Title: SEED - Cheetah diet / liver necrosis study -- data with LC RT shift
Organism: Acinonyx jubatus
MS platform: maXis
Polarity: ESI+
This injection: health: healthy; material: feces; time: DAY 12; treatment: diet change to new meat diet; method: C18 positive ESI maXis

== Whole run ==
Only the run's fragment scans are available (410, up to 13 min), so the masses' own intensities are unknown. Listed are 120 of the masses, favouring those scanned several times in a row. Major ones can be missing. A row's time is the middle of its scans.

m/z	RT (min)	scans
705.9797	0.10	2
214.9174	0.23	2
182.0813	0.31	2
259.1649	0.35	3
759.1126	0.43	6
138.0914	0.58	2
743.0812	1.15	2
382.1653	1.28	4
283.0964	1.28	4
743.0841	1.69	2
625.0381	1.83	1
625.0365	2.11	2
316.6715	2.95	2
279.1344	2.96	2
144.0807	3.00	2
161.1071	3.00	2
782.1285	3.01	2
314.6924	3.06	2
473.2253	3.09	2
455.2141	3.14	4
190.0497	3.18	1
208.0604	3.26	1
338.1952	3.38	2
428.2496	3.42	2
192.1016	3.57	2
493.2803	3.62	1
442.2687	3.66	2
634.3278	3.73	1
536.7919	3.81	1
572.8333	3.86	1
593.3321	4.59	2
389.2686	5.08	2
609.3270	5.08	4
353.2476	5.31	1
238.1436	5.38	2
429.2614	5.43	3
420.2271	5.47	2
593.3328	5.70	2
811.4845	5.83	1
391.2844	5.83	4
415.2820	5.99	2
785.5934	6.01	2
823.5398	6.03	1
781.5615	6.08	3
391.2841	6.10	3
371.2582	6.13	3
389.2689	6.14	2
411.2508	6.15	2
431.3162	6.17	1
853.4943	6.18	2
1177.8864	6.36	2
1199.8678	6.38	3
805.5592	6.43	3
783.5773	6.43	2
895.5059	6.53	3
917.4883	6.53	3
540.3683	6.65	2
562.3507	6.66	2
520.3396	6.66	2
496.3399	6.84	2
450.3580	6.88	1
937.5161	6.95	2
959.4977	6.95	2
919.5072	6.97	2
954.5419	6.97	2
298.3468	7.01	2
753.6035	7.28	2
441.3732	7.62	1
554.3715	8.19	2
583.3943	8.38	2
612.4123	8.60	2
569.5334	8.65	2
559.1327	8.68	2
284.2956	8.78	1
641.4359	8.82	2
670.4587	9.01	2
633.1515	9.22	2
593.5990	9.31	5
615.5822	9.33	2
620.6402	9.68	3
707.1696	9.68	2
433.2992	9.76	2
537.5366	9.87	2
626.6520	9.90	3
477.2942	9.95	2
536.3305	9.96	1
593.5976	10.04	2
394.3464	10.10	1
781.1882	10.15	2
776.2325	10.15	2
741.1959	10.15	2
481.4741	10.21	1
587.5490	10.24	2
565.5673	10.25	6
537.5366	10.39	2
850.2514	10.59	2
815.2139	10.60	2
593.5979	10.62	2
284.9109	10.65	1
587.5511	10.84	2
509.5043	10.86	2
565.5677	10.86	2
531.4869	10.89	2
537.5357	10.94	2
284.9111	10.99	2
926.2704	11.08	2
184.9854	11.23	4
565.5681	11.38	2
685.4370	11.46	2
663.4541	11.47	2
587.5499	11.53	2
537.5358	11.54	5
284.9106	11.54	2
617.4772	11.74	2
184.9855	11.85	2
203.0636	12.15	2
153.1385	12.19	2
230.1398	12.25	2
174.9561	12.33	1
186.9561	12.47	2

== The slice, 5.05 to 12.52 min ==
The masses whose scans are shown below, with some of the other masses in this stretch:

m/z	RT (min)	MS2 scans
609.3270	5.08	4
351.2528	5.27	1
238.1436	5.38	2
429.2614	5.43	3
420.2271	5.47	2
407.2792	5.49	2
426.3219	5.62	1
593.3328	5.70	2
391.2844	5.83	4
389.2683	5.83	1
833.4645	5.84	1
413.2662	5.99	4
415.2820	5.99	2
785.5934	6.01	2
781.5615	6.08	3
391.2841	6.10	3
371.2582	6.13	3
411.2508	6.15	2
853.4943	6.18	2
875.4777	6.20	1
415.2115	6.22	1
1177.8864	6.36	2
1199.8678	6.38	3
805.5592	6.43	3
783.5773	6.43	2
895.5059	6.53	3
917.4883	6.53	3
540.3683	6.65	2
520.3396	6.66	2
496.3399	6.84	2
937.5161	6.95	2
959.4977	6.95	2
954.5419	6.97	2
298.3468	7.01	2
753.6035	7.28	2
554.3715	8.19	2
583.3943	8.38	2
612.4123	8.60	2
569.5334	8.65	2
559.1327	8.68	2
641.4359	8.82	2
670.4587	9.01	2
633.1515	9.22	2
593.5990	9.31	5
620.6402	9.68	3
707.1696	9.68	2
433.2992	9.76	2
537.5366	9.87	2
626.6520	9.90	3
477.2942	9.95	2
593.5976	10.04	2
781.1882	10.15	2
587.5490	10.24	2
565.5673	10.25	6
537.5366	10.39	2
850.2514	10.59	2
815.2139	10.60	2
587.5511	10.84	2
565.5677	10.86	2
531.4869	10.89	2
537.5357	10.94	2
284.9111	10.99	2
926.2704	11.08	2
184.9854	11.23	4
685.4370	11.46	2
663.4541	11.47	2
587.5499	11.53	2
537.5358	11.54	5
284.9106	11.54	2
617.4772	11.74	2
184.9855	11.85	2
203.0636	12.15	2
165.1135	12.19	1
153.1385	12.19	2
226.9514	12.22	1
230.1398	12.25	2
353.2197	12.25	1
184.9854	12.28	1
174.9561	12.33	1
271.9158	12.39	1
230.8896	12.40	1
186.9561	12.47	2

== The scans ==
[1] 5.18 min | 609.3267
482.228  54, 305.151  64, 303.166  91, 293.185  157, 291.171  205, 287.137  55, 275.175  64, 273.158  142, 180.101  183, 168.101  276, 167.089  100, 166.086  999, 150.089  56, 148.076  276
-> Ion C33H45N4O7+, likely [M+H]+ of C33H44N4O7; structure open. Class: Tetrapyrroles and derivatives.
Assigned peaks:
482.228: C26H32N3O6+
303.166: C12H23N4O5+
293.185: C16H25N2O3+
291.171: C16H23N2O3+
275.175: C16H23N2O2+
180.101: C10H14NO2+
168.101: C9H14NO2+
166.086: C9H12NO2+
148.076: C9H10NO+
Candidates for C33H44N4O7 [M+H]+, with the chance of each:
CCC1=C(C)C(Cc2[nH]c(Cc3[nH]c(CC4NC(=O)C(C)=C4CCO)c(C)c3CCC(=O)O)c(CCC(=O)O)c2C)NC1=O, p=10%
other, p=90%

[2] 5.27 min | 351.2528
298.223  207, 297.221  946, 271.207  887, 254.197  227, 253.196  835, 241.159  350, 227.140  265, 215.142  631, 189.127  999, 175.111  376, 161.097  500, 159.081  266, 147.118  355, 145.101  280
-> Precursor loses 3 H2O to 297.221. Ranked ion formulas (unconfirmed): C21H35O4+, score 0.61. The first would be C21H34O4 as [M+H]+. Under C21H35O4+: fragment formulas: 297.221 C21H29O+, 271.207 C19H27O+, 253.196 C19H25+, 189.127 C13H17O+, 161.097 C11H13O+, 159.081 C11H11O+, 147.118 C11H15+, 145.101 C11H13+.

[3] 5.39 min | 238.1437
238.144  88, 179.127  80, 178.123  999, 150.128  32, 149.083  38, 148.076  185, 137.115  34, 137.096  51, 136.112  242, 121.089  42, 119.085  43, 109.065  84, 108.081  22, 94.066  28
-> Ion C13H20NO3+, likely [M+H]+ of C13H19NO3; structure open.
Assigned peaks:
238.144: C13H20NO3+ precursor
178.123: C11H16NO+ loss of C2H4O2
148.076: C9H10NO+ loss of C4H10O2
137.096: C9H13O+
136.112: C9H14N+
109.065: C7H9O+

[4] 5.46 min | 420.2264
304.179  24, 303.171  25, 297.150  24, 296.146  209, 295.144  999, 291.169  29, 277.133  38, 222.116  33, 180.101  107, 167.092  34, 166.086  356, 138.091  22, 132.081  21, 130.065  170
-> Tentative composition C25H30N3O3+.
Assigned peaks:
295.144: C18H19N2O2+
166.086: C9H12NO2+
130.065: C9H8N+

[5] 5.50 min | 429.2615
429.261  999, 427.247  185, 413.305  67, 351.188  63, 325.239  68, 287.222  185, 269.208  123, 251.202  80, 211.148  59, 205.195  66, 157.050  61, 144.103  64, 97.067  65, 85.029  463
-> Tentative composition C24H38NaO5+. This scan alone may not settle the call.
Assigned peaks:
429.261: C24H38NaO5+ precursor
287.222: C16H31O4+
269.208: C14H30NaO3+
211.148: C16H19+
205.195: C15H25+
157.050: C7H9O4+
85.029: C4H5O2+

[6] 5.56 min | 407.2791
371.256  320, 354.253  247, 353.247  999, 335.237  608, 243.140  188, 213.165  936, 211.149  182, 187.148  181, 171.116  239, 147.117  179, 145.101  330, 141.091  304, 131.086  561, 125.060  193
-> Ion C24H39O5+, likely [M+H]+ of C24H38O5; structure open. Class: Steroids and steroid derivatives.
Assigned peaks:
353.247: C24H33O2+ loss of 3 H2O
335.237: C24H31O+
187.148: C14H19+
171.116: C13H15+
147.117: C11H15+
145.101: C11H13+
141.091: C8H13O2+
131.086: C10H11+
125.060: C7H9O2+
Candidates for C24H38O5 [M+H]+, with the chance of each:
CC(CCC(=O)O)C1CCC2C3C(=CC(O)C12C)C1(C)CCC(O)CC1CC3O, p=10%
3alpha,12beta-Dihydroxy-11-oxo-5beta-cholan-24-oic Acid, CC(CCC(=O)O)C1CCC2C3CCC4CC(O)CCC4(C)C3C(=O)C(O)C12C, p=6%
CC(CCC(=O)O)C1CCC2C3C(O)CC4CC(O)CCC4(C)C3C(=O)CC12C, p=3%
other, p=81%

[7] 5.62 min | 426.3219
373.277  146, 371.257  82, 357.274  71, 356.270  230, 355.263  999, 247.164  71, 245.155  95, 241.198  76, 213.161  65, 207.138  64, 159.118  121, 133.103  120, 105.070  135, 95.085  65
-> [M+NH4]+ of C24H40O5; probably cholic acid, CC(CCC(=O)O)C1CCC2C3C(O)CC4CC(O)CCC4(C)C3CC(O)C12C or a near isomer. Class: Steroids and steroid derivatives. Another ion of the same compound would help confirm this.
Assigned peaks:
355.263: C24H35O2+
207.138: C13H19O2+
105.070: C8H9+
95.085: C7H11+

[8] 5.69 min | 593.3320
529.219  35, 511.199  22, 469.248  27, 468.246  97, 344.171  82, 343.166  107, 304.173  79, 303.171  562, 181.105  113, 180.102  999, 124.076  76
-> Tentatively Urobilinogen, CCC1=C(C)C(Cc2[nH]c(Cc3[nH]c(CC4NC(=O)C(C)=C4CC)c(C)c3CCC(=O)O)c(CCC(=O)O)c2C)NC1=O (C33H44N4O6, [M+H]+). Class: Tetrapyrroles and derivatives.
Assigned peaks:
343.166: C19H23N2O4+
303.171: C17H23N2O3+
180.102: C10H14NO2+
124.076: C7H10NO+
Candidates for C33H44N4O6 [M+H]+, with the chance of each:
Urobilinogen, CCC1=C(C)C(Cc2[nH]c(Cc3[nH]c(CC4NC(=O)C(C)=C4CC)c(C)c3CCC(=O)O)c(CCC(=O)O)c2C)NC1=O, p=69%
CCC1=C(C)C(Cc2[nH]c(Cc3[nH]c(CC4NC(=O)C(CC)=C4C)c(C)c3CCC(=O)O)c(CCC(=O)O)c2C)NC1=O, p=6%
other, p=25%

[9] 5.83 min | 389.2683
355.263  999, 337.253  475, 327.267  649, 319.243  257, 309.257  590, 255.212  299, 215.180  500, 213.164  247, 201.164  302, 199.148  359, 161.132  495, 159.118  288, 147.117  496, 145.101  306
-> Composition C24H37O4+; not identified further. Class: Steroids and steroid derivatives.
Assigned peaks:
327.267: C23H35O+ loss of CH2O3
309.257: C23H33+ loss of CH4O4
215.180: C16H23+
213.164: C16H21+
201.164: C15H21+
199.148: C15H19+
161.132: C12H17+
159.118: C12H15+
147.117: C11H15+
145.101: C11H13+

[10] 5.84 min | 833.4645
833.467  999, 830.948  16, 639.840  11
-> Tentative composition C43H70NaO14+. This scan alone may not settle the call.

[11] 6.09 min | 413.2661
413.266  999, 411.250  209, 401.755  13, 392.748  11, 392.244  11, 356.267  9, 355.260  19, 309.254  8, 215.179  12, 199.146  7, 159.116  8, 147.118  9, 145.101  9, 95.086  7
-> Composition C24H38NaO4+; not identified further.

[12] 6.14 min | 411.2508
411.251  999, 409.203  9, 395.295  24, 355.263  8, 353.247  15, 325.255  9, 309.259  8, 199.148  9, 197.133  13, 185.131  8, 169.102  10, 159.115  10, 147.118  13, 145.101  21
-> Ion C24H36NaO4+, likely [M+Na]+ of C24H36O4; structure open. Class: Steroids and steroid derivatives.
Assigned peaks:
411.251: C24H36NaO4+ precursor
353.247: C24H33O2+
199.148: C15H19+
197.133: C15H17+
169.102: C13H13+
147.118: C11H15+
145.101: C11H13+
Candidates for C24H36O4 [M+Na]+, with the chance of each:
3,12-Diketocholanic acid, CC(CCC(=O)O)C1CCC2C3CCC4CC(=O)CCC4(C)C3CC(=O)C12C, p=41%
3,7-Diketocholanic acid, CC(CCC(=O)O)C1CCC2C3C(=O)CC4CC(=O)CCC4(C)C3CCC12C, p=4%
other, p=55%

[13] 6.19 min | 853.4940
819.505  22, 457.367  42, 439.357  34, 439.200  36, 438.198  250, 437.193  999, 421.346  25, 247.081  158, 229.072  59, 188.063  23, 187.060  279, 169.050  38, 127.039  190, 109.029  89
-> Ion C45H73O15+, likely [M+H]+ of C45H72O15; structure open.

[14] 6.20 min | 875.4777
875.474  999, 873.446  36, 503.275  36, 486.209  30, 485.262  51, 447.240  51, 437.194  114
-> Comes out with scan 13, and the two masses fit one molecule, C45H72O15, as [M+H]+ there and [M+Na]+ here. The ion is then C45H72NaO15+.

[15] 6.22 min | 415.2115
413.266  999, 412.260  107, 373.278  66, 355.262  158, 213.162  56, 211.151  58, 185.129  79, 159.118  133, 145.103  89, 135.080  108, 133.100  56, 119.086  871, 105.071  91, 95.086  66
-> Tentative composition C24H31O6+.

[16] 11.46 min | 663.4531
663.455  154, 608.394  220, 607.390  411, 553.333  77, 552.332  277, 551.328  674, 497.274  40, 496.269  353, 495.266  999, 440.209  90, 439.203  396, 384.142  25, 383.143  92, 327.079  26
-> [M+H]+, C42H63O4P, CC(C)(C)c1ccc(OP(=O)(Oc2ccc(C(C)(C)C)cc2C(C)(C)C)Oc2ccc(C(C)(C)C)cc2C(C)(C)C)c(C(C)(C)C)c1, Tris(2,4-di-tert-butylphenyl)phosphate [level 2].
Assigned peaks:
663.455: C42H64O4P+ precursor
607.390: C38H56O4P+ loss of C4H8
551.328: C34H48O4P+
495.266: C30H40O4P+
439.203: C26H32O4P+
327.079: C18H16O4P+

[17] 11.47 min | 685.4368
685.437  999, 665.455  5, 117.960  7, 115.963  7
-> Comes out with scan 16, and together they fit one molecule, C42H63O4P, as [M+H]+ there and [M+Na]+ here. The ion is then C42H63NaO4P+.

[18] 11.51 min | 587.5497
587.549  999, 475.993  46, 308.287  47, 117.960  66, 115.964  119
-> Reads as inorganic or metal-containing ion. This scan alone may not settle the call.

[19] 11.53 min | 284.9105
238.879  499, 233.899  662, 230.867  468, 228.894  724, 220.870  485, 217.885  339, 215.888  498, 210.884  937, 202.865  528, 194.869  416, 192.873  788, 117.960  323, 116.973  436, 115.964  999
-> Reads as inorganic or metal-containing ion.

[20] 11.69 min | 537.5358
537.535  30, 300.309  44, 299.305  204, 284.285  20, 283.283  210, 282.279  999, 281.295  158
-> [M+H]+ of C34H68N2O2; a weak lead is N-[2-(hexadecanoylamino)ethyl]hexadecanamide, CCCCCCCCCCCCCCCC(=O)NCCNC(=O)CCCCCCCCCCCCCCC or something close to it. Class: Fatty Acyls.
Assigned peaks:
537.535: C34H69N2O2+ precursor
299.305: C18H39N2O+
282.279: C18H36NO+
281.295: C18H37N2+

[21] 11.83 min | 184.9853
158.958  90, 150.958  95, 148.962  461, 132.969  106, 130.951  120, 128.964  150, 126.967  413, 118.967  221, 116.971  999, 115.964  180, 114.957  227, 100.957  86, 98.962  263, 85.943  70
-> Reads as inorganic or metal-containing ion.

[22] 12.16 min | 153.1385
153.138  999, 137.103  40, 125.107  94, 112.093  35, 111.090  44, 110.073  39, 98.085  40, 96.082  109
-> Composition C9H17N2+; not identified further. Class: Azepanes. This scan alone may not settle the call.
Assigned peaks:
153.138: C9H17N2+ precursor
125.107: C7H13N2+ loss of C2H4
96.082: C6H10N+ loss of C3H7N

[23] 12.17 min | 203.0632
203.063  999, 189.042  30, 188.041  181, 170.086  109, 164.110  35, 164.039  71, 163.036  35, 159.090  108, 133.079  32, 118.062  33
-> Composition C11H11N2S+; not identified further. This scan alone may not settle the call.

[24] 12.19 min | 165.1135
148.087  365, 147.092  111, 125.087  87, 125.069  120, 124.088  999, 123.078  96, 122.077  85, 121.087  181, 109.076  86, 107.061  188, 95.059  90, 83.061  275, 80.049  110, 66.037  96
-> Composition C8H13N4+; not identified further. This scan alone may not settle the call.
Assigned peaks:
148.087: C8H10N3+ loss of NH3
124.088: C6H10N3+ loss of C2H3N
109.076: C6H9N2+ loss of C2H4N2
107.061: C6H7N2+ loss of C2H6N2
83.061: C4H7N2+ loss of C4H6N2
80.049: C5H6N+ loss of C3H7N3

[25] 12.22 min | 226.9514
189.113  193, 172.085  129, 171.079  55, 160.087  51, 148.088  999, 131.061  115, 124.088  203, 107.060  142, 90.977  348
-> Reads as salt cluster ion. This scan alone may not settle the call.

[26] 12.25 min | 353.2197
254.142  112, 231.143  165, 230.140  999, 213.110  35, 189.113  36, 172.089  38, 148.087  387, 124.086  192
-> Probably not a sample metabolite as such: magnesium adduct ion, MgC13H35N3O4S+. This scan alone may not settle the call.

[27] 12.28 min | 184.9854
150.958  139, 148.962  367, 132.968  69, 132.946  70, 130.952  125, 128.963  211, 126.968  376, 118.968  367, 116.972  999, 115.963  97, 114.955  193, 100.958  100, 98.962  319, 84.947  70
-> Reads as inorganic or metal-containing ion.

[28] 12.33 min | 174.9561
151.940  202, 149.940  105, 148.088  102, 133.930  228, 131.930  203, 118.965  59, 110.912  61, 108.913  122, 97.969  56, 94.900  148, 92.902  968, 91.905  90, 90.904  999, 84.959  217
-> Reads as inorganic or metal-containing ion.

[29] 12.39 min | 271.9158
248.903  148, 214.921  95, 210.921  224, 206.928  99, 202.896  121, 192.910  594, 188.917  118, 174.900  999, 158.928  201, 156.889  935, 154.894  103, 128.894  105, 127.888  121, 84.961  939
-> Reads as inorganic or metal-containing ion.

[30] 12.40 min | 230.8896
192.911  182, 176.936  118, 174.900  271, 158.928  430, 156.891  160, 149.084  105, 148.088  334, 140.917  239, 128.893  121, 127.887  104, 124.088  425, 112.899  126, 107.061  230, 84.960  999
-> Reads as inorganic or metal-containing ion.

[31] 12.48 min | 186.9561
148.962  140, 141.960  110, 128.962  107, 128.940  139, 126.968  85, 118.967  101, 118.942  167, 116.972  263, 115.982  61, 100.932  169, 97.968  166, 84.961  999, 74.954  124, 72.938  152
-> Reads as inorganic or metal-containing ion.

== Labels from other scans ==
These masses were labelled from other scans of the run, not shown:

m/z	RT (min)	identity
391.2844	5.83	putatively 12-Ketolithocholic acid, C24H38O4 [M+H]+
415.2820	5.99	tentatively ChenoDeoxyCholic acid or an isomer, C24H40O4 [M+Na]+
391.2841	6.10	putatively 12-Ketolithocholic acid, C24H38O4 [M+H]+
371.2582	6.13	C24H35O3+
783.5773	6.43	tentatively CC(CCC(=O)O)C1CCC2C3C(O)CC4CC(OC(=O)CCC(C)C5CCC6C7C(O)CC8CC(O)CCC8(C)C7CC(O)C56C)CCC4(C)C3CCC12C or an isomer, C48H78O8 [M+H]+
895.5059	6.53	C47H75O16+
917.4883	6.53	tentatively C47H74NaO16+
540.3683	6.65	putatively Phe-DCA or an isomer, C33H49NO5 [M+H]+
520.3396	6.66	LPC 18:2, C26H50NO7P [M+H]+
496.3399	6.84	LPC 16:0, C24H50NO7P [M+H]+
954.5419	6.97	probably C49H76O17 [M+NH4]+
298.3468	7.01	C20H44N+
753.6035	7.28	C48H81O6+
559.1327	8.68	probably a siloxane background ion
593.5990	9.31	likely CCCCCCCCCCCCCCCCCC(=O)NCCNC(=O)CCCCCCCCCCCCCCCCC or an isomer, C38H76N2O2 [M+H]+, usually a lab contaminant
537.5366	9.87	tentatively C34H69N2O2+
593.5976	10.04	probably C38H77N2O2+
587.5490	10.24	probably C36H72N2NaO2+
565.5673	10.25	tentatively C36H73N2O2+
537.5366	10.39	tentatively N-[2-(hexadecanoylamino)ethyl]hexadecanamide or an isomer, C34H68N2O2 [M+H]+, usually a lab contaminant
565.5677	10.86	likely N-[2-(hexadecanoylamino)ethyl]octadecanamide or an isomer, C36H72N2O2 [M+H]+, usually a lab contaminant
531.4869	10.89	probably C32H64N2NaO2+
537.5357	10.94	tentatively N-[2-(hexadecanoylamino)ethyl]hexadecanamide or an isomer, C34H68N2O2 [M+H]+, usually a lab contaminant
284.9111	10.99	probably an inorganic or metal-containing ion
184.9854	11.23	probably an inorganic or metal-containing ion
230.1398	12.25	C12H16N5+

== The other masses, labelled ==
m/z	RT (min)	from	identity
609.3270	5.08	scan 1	probably C33H44N4O7 [M+H]+
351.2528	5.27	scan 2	no label
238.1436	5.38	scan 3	probably C13H19NO3 [M+H]+
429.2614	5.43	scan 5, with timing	probably [M+Na]+ of the molecule that gives 407.2792 (C24H38O5)
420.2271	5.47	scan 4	tentatively C25H30N3O3+
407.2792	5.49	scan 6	probably C24H38O5 [M+H]+
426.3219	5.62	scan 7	likely cholic acid or an isomer, C24H40O5 [M+NH4]+
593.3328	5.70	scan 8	tentatively Urobilinogen, C33H44N4O6 [M+H]+
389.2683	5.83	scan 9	C24H37O4+
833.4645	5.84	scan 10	tentatively C43H70NaO14+
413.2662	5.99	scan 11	probably C24H38NaO4+
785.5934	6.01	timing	probably [2M+H]+ of the molecule that gives 415.2820 (tentatively ChenoDeoxyCholic acid or an isomer)
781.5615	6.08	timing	probably [2M+H]+ of the molecule that gives 391.2841 (putatively 12-Ketolithocholic acid)
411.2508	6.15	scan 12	probably C24H36O4 [M+Na]+
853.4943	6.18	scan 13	probably C45H72O15 [M+H]+
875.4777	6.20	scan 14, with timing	probably [M+Na]+ of the molecule that gives 853.4943 (C45H72O15)
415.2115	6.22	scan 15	tentatively C24H31O6+
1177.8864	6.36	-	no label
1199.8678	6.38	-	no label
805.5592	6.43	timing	probably [M+Na]+ of the molecule that gives 783.5773 (C48H78O8)
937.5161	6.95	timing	probably [M+H]+ of the molecule that gives 954.5419 (C49H76O17)
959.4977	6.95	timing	probably [M+Na]+ of the molecule that gives 954.5419 (C49H76O17)
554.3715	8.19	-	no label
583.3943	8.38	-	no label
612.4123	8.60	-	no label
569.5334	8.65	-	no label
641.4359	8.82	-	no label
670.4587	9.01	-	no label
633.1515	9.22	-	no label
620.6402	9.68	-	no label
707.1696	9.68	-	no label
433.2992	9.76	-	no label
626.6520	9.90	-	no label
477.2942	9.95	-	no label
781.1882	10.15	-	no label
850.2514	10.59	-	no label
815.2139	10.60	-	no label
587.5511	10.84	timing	probably [M+Na]+ of the molecule that gives 565.5677 (likely N-[2-(hexadecanoylamino)ethyl]octadecanamide or an isomer), usually a lab contaminant
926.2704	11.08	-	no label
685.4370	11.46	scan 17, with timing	probably [M+Na]+ of the molecule that gives 663.4541 (putatively Tris(2,4-di-tert-butylphenyl)phosphate), usually a lab contaminant
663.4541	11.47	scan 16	putatively Tris(2,4-di-tert-butylphenyl)phosphate, C42H63O4P [M+H]+, usually a lab contaminant
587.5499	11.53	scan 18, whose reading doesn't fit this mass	no label
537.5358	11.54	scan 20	tentatively N-[2-(hexadecanoylamino)ethyl]hexadecanamide or an isomer, C34H68N2O2 [M+H]+, usually a lab contaminant
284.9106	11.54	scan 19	probably an inorganic or metal-containing ion
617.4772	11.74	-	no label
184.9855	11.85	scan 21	probably an inorganic or metal-containing ion
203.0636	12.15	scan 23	probably C11H11N2S+
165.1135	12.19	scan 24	probably C8H13N4+
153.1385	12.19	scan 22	probably C9H17N2+
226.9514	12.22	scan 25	probably a salt cluster ion
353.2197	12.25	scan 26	probably a magnesium adduct ion
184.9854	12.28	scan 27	probably an inorganic or metal-containing ion
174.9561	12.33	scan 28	probably an inorganic or metal-containing ion
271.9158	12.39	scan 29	probably an inorganic or metal-containing ion
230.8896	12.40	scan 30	probably an inorganic or metal-containing ion
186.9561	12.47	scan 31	probably an inorganic or metal-containing ion

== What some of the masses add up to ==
- At 5.49 min, 2 masses probably come from one molecule, C24H38O5: 407.2792 [M+H]+ and 429.2614 [M+Na]+.
- At 5.99 min, 2 masses probably come from one molecule, tentatively ChenoDeoxyCholic acid or an isomer (C24H40O4): 415.2820 [M+Na]+ and 785.5934 [2M+H]+.
- At 6.10 min, 2 masses probably come from one molecule, putatively 12-Ketolithocholic acid (C24H38O4): 391.2841 [M+H]+ and 781.5615 [2M+H]+.
- At 6.18 min, 2 masses probably come from one molecule, C45H72O15: 853.4943 [M+H]+ and 875.4777 [M+Na]+.
- At 6.43 min, 2 masses probably come from one molecule, tentatively CC(CCC(=O)O)C1CCC2C3C(O)CC4CC(OC(=O)CCC(C)C5CCC6C7C(O)CC8CC(O)CCC8(C)C7CC(O)C56C)CCC4(C)C3CCC12C or an isomer (C48H78O8): 783.5773 [M+H]+ and 805.5592 [M+Na]+.
- At 6.97 min, 3 masses probably come from one molecule, C49H76O17: 954.5419 [M+NH4]+, 937.5161 [M+H]+ and 959.4977 [M+Na]+.
- At 10.86 min, 2 masses probably come from one molecule, likely N-[2-(hexadecanoylamino)ethyl]octadecanamide or an isomer (C36H72N2O2), usually a lab contaminant: 565.5677 [M+H]+ and 587.5511 [M+Na]+.
- At 11.47 min, 2 masses probably come from one molecule, putatively Tris(2,4-di-tert-butylphenyl)phosphate (C42H63O4P), usually a lab contaminant: 663.4541 [M+H]+ and 685.4370 [M+Na]+.